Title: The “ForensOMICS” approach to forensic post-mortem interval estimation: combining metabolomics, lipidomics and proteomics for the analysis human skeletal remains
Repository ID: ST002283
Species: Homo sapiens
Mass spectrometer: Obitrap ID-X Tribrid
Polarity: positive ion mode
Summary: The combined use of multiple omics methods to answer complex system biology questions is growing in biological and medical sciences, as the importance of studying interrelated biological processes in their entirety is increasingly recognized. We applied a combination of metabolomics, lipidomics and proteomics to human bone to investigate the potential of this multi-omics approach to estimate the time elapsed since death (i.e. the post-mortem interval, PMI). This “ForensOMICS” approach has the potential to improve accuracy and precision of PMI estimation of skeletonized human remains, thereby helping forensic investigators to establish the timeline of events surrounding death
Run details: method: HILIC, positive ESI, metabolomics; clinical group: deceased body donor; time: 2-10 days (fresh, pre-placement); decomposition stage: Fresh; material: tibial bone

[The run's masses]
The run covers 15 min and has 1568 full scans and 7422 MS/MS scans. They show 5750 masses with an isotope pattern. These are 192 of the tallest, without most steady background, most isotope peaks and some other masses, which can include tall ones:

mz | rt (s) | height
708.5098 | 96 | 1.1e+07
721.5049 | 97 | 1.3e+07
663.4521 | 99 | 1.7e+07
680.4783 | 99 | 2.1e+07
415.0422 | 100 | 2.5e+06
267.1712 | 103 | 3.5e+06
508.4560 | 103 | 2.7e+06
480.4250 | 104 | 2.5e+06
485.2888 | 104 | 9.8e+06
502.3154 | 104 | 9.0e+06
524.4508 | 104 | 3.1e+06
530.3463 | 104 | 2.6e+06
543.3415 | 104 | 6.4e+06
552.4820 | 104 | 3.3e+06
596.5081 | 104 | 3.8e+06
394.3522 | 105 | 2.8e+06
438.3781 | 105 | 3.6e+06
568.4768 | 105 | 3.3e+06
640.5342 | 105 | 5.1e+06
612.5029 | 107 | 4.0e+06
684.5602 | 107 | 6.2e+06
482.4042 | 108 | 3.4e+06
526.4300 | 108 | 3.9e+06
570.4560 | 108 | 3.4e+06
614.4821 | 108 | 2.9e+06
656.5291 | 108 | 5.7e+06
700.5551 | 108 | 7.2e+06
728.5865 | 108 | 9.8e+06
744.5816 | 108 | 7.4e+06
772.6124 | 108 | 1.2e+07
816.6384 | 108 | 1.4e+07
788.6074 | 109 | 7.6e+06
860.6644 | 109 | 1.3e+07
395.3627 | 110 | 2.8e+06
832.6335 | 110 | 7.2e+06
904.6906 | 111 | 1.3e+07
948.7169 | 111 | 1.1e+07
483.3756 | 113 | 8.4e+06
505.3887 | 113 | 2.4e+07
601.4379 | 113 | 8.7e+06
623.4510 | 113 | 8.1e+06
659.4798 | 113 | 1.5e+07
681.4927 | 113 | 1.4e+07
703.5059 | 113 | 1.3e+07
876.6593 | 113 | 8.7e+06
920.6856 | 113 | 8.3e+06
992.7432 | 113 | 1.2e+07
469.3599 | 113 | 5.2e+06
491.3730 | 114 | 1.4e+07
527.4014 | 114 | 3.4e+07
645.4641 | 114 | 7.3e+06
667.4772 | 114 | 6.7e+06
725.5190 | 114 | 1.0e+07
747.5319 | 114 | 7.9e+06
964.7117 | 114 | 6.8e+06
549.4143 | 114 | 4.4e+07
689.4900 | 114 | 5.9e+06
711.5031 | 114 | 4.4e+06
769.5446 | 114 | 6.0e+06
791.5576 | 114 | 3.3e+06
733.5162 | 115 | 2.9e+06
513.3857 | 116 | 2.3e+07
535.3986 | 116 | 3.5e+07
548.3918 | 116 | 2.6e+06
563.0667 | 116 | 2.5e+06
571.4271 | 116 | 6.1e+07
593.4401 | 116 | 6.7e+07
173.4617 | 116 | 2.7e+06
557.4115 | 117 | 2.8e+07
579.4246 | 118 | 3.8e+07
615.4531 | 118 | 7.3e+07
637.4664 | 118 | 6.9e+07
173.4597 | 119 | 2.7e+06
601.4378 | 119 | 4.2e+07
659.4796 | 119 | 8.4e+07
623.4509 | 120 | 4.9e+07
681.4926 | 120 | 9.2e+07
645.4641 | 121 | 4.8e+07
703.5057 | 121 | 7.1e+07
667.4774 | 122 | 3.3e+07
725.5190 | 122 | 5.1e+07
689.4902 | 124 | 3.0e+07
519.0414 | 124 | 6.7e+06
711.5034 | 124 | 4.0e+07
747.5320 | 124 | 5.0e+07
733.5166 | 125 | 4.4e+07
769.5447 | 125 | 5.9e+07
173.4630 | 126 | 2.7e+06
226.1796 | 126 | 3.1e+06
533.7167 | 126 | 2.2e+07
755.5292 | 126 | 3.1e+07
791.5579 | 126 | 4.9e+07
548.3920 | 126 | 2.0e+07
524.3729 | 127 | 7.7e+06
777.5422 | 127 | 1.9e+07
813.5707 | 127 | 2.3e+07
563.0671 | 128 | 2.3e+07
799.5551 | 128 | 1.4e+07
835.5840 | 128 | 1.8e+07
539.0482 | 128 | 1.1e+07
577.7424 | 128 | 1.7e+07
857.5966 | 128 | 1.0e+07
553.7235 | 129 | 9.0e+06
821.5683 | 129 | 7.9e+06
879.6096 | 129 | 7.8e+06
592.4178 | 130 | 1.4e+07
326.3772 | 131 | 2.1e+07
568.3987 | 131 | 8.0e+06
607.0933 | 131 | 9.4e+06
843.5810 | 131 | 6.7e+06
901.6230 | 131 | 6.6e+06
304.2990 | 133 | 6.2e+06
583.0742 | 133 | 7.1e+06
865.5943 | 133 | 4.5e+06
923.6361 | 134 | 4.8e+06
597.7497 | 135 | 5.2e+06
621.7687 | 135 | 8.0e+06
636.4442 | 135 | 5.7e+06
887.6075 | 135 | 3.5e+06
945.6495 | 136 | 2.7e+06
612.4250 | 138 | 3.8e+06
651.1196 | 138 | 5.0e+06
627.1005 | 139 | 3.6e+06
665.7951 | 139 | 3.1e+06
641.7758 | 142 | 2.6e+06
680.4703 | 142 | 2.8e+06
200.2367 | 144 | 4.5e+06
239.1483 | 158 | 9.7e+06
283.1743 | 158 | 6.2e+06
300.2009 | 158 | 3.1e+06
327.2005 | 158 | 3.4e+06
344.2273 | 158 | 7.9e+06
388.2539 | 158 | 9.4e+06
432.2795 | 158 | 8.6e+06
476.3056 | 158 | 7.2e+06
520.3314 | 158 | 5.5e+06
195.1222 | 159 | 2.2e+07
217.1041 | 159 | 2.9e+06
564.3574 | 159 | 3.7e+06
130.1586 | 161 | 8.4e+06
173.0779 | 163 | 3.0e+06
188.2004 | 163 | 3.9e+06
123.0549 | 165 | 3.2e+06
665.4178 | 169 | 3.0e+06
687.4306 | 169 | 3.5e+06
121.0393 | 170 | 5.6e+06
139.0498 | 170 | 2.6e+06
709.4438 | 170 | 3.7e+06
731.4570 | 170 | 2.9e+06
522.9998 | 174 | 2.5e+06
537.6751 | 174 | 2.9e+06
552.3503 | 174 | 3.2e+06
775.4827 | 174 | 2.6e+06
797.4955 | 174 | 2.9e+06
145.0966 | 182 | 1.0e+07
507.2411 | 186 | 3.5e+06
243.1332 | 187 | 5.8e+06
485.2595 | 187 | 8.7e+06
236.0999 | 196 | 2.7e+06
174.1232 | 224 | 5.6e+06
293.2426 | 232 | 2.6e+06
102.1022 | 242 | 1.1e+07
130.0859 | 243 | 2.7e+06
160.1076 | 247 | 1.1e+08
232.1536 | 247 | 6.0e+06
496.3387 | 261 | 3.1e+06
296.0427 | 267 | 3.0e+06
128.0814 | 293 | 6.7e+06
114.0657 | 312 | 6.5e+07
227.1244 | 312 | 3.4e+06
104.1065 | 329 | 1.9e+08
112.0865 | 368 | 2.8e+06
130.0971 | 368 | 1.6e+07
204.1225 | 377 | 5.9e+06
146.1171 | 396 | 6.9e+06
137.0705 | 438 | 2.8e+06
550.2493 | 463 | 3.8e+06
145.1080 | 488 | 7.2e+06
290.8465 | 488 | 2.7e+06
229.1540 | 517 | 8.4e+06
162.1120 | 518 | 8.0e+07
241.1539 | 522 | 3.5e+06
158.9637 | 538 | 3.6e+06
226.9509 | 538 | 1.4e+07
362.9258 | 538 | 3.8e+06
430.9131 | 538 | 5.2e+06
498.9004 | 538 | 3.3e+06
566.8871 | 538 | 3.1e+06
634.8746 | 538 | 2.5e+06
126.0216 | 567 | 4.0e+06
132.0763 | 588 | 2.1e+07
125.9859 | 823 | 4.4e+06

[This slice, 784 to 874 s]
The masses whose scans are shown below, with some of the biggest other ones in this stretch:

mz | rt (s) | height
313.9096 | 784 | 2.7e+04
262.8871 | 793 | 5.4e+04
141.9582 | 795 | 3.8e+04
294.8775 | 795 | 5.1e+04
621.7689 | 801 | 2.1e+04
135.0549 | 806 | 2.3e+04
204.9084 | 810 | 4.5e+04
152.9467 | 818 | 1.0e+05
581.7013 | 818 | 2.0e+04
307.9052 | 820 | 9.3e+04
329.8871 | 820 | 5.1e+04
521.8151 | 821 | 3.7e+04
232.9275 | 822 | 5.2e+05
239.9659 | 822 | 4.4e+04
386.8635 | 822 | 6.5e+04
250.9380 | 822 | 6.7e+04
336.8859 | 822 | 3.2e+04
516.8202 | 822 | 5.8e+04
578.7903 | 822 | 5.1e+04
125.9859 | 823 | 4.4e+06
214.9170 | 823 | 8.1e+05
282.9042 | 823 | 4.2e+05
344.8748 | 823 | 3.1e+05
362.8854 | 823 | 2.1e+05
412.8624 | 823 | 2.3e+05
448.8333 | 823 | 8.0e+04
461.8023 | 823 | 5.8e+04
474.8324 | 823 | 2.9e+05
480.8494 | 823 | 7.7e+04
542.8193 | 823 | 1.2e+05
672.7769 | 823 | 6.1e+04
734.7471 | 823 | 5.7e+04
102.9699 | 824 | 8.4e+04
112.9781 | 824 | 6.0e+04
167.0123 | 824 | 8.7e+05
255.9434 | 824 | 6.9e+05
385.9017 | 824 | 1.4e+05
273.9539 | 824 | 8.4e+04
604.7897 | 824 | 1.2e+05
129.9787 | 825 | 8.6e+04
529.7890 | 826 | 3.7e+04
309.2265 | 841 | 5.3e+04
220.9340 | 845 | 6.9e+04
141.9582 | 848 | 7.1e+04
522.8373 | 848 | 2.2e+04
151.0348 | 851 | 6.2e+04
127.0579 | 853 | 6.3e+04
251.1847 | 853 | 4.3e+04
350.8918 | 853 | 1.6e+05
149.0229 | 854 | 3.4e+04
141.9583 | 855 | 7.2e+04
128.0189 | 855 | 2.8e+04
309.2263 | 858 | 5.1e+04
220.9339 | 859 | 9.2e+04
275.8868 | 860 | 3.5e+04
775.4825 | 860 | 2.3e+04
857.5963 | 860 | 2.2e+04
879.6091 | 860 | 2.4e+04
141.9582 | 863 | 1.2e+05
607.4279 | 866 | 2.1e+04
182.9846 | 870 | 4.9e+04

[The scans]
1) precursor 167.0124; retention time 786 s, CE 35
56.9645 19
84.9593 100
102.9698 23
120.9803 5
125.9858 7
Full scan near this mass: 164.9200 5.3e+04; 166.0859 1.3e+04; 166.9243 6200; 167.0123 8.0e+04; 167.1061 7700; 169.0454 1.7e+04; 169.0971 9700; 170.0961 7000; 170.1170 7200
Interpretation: Reads as inorganic or metal-containing ion.

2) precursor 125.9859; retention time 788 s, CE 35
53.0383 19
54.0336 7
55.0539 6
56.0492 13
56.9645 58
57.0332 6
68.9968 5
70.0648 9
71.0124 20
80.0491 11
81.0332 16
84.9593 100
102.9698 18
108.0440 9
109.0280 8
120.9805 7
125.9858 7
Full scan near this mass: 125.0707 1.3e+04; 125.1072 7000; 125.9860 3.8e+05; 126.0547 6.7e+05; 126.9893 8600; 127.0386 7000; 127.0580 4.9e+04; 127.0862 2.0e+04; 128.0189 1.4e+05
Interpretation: Probably not a sample metabolite as such: calcium adduct ion, CaC3H4NO2+. The spectrum may be mixed.

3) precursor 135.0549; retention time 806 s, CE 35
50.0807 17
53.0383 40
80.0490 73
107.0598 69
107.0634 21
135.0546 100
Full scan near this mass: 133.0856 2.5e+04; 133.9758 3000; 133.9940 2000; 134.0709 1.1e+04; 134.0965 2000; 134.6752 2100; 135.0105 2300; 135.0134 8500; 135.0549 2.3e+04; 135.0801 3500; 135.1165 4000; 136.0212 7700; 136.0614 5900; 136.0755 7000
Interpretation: Composition C7H7N2O+; not identified further.
Annotated peaks:
- 53.0383 = C4H5+
- 80.0490 = C5H6N+
- 107.0598 = C6H7N2+
- 135.0546 = precursor

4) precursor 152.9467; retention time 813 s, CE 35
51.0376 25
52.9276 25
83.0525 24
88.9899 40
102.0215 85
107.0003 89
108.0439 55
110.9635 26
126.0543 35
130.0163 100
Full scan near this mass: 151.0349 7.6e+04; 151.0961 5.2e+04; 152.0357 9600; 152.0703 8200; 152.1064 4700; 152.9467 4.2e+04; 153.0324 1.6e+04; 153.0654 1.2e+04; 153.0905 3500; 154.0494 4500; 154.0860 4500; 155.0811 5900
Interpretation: Unknown.

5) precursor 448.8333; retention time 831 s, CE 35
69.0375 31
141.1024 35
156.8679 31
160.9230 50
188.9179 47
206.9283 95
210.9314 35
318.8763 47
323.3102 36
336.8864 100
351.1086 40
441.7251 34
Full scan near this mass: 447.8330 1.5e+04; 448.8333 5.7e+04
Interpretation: Reads as inorganic or metal-containing ion.

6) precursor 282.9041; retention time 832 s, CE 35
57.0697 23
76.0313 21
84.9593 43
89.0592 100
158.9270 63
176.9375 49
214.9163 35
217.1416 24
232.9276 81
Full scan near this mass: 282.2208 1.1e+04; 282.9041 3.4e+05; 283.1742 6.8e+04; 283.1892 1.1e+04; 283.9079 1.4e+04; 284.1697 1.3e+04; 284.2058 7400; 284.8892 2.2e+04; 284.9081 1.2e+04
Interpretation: Reads as inorganic or metal-containing ion.

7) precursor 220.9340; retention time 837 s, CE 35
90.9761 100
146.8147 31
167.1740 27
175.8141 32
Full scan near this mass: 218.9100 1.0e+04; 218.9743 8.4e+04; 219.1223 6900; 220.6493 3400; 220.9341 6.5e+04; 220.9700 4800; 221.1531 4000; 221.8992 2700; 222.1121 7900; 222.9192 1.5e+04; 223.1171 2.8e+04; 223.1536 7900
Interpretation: Reads as inorganic or metal-containing ion.

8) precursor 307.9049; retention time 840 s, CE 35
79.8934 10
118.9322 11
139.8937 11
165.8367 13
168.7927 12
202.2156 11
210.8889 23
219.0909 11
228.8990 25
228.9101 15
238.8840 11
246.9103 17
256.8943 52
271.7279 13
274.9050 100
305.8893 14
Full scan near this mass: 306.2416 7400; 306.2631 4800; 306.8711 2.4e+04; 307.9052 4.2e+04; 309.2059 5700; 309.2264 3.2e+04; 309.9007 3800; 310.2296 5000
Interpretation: Reads as inorganic or metal-containing ion.

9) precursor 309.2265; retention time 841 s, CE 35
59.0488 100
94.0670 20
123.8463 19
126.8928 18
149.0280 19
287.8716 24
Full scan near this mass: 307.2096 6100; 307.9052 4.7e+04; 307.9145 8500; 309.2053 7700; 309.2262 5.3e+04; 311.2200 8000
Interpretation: Ion formula probably C15H33O6+. A better scan would help confirm this. Some main peaks are unassigned, so the spectrum may be mixed.

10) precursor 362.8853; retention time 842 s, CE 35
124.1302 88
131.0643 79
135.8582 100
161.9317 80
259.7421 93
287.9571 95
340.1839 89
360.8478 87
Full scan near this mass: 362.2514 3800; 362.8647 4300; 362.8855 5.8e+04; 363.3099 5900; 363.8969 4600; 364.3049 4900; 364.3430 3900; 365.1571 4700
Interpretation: Reads as inorganic or metal-containing ion.

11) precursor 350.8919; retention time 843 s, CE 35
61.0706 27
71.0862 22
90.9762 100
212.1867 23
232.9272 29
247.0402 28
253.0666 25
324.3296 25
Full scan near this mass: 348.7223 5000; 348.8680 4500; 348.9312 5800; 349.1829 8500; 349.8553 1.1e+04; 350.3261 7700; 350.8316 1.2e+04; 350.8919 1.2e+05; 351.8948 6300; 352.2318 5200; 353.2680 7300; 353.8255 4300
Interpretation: Reads as inorganic or metal-containing ion. A better scan would help confirm this.

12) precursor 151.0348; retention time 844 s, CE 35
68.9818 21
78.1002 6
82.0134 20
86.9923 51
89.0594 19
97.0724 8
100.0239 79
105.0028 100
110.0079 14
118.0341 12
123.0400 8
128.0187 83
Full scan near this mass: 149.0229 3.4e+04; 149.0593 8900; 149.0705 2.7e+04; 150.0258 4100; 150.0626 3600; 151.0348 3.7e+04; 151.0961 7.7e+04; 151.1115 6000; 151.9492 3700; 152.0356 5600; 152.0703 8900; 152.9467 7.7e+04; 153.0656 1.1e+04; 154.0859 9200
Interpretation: Probably not a sample metabolite as such: magnesium adduct ion, MgC5H7N2O2+. The spectrum may be mixed.

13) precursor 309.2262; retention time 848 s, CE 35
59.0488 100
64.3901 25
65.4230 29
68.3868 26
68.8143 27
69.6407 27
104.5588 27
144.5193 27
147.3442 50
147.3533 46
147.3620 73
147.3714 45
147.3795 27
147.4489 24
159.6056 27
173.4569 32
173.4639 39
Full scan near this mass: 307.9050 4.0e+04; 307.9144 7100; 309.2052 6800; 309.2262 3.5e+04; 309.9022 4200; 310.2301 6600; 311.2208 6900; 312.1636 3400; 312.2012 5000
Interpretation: Composition C15H33O6+; not identified further. A better scan would help confirm this. Some main peaks are unassigned, so the spectrum may be mixed.

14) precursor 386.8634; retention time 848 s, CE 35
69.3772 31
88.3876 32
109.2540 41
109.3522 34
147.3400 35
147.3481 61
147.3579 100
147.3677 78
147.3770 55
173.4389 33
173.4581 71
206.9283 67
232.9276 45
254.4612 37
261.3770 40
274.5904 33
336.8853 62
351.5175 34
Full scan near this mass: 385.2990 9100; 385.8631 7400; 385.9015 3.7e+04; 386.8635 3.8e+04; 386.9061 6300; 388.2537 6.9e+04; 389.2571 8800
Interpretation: Reads as inorganic or metal-containing ion.

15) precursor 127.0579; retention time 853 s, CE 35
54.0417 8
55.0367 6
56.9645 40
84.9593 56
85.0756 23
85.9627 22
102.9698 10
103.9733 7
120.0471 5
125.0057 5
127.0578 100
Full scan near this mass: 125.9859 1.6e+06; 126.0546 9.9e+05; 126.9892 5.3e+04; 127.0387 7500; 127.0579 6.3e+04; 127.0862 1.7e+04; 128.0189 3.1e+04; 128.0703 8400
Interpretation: Composition C6H8NO2+; not identified further. The selected precursor is its M+1 isotope peak. The spectrum may be mixed.

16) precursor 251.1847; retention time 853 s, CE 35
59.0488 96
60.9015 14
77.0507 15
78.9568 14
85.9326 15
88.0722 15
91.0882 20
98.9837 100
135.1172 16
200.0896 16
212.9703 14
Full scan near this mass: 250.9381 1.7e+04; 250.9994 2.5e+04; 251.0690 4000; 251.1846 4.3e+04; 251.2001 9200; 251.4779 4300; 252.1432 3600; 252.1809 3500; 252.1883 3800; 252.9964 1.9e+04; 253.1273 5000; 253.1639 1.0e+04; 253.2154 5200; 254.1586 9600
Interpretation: Composition C12H27O5+; not identified further. A better scan would help confirm this. Some main peaks are unassigned, so the spectrum may be mixed. The spectrum may be mixed.

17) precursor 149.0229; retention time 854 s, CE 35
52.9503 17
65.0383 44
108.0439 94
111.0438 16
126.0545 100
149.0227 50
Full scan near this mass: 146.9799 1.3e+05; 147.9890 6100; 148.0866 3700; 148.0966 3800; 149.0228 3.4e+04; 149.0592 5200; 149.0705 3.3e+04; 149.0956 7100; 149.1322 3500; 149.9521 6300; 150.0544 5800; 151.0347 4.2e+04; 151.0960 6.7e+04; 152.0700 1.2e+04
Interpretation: Composition C8H5O3+; not identified further. A better scan would help confirm this. Some main peaks are unassigned, so the spectrum may be mixed. The spectrum may be mixed.

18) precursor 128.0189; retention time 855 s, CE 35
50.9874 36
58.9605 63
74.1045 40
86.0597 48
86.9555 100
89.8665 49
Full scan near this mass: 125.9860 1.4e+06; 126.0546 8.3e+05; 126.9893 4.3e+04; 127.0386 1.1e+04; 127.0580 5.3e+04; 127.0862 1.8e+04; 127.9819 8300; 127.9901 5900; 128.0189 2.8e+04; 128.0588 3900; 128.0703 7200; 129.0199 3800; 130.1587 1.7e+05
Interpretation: Reads as inorganic or metal-containing ion. The spectrum may be mixed.

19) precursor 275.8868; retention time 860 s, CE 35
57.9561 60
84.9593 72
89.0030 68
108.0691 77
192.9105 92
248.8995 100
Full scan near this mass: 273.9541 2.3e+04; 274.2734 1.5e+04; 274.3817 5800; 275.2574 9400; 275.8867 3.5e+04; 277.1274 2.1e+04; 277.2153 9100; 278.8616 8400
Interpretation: Reads as inorganic or metal-containing ion.

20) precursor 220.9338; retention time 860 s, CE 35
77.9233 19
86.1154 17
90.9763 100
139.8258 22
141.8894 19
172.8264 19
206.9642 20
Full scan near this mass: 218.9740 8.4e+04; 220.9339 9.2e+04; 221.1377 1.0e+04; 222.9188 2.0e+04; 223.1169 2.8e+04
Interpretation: Reads as inorganic or metal-containing ion.

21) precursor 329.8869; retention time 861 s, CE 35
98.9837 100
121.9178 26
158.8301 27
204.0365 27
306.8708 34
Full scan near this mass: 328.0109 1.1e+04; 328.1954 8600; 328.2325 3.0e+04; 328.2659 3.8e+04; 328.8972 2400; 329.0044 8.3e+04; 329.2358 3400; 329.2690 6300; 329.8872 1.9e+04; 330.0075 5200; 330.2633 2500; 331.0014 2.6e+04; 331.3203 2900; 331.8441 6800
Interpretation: Reads as inorganic or metal-containing ion.

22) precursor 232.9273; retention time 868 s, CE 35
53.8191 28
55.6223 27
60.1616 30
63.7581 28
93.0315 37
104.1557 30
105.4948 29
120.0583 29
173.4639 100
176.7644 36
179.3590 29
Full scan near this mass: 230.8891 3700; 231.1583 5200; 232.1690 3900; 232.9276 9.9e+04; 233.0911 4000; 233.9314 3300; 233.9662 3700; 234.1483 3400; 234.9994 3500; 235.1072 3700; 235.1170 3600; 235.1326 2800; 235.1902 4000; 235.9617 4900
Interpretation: Ion formula probably C5H3ClNaO5S+. Another ion of the same compound would help confirm this. Some main peaks are unassigned, so the spectrum may be mixed.

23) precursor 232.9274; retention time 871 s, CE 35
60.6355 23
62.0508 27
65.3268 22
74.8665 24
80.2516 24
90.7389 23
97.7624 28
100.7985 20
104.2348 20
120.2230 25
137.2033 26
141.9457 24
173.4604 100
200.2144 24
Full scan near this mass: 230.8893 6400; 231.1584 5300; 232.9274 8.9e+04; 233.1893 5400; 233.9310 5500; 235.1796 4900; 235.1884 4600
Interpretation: Ion formula probably C5H3ClNaO5S+. Another ion of the same compound would help confirm this. Some main peaks are unassigned, so the spectrum may be mixed.

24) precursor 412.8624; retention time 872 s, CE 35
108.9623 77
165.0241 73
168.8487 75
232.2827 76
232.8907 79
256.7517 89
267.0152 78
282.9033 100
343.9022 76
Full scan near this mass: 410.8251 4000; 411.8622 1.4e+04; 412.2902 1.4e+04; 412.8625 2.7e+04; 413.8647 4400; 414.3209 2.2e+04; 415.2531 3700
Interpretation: Reads as inorganic or metal-containing ion.

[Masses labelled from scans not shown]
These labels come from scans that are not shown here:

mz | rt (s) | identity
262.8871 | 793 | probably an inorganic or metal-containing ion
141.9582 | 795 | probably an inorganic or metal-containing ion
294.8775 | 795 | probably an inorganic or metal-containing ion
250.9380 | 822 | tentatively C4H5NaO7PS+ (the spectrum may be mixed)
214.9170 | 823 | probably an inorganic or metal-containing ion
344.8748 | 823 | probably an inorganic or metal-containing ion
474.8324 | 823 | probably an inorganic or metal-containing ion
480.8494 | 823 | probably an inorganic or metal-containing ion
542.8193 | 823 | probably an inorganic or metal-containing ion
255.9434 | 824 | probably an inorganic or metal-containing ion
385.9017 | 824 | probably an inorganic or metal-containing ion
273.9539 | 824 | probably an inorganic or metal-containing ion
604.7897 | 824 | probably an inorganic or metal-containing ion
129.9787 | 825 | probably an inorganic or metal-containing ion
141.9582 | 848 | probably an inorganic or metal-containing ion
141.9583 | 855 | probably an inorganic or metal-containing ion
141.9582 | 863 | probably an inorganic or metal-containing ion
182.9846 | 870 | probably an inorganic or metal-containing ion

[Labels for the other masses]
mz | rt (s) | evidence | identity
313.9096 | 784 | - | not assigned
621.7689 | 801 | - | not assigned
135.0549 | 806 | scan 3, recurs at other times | C7H7N2O+ (perhaps background, or a peak's tail)
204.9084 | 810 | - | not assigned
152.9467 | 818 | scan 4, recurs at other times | not assigned (perhaps background, or a peak's tail)
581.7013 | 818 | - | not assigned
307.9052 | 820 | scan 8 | probably an inorganic or metal-containing ion
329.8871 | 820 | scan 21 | probably an inorganic or metal-containing ion
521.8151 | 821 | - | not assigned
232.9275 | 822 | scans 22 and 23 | tentatively C5H3ClNaO5S+ (the spectrum may be mixed)
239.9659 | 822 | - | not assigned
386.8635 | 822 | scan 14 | probably an inorganic or metal-containing ion
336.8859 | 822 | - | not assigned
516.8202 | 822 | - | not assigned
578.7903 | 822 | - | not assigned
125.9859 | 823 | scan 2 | probably a calcium adduct ion
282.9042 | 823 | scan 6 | probably an inorganic or metal-containing ion
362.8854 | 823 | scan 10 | probably an inorganic or metal-containing ion
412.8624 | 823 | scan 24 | probably an inorganic or metal-containing ion
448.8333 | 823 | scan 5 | probably an inorganic or metal-containing ion
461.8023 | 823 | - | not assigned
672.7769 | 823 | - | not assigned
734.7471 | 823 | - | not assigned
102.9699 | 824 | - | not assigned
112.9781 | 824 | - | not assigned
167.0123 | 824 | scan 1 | probably an inorganic or metal-containing ion
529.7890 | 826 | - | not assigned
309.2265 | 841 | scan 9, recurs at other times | tentatively C15H33O6+ (the spectrum may be mixed) (perhaps background, or a peak's tail)
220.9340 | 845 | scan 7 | probably an inorganic or metal-containing ion
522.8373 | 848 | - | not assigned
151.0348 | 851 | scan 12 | probably a magnesium adduct ion
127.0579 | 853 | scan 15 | perhaps an isotope peak of C6H8NO2+
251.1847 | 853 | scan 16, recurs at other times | probably C12H27O5+ (the spectrum may be mixed) (perhaps background, or a peak's tail)
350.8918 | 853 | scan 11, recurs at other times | probably an inorganic or metal-containing ion (perhaps background, or a peak's tail)
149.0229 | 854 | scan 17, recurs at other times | probably C8H5O3+ (the spectrum may be mixed) (perhaps background, or a peak's tail)
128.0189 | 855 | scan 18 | probably an inorganic or metal-containing ion
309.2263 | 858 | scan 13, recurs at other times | probably C15H33O6+ (the spectrum may be mixed) (perhaps background, or a peak's tail)
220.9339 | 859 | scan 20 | probably an inorganic or metal-containing ion
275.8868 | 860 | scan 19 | probably an inorganic or metal-containing ion
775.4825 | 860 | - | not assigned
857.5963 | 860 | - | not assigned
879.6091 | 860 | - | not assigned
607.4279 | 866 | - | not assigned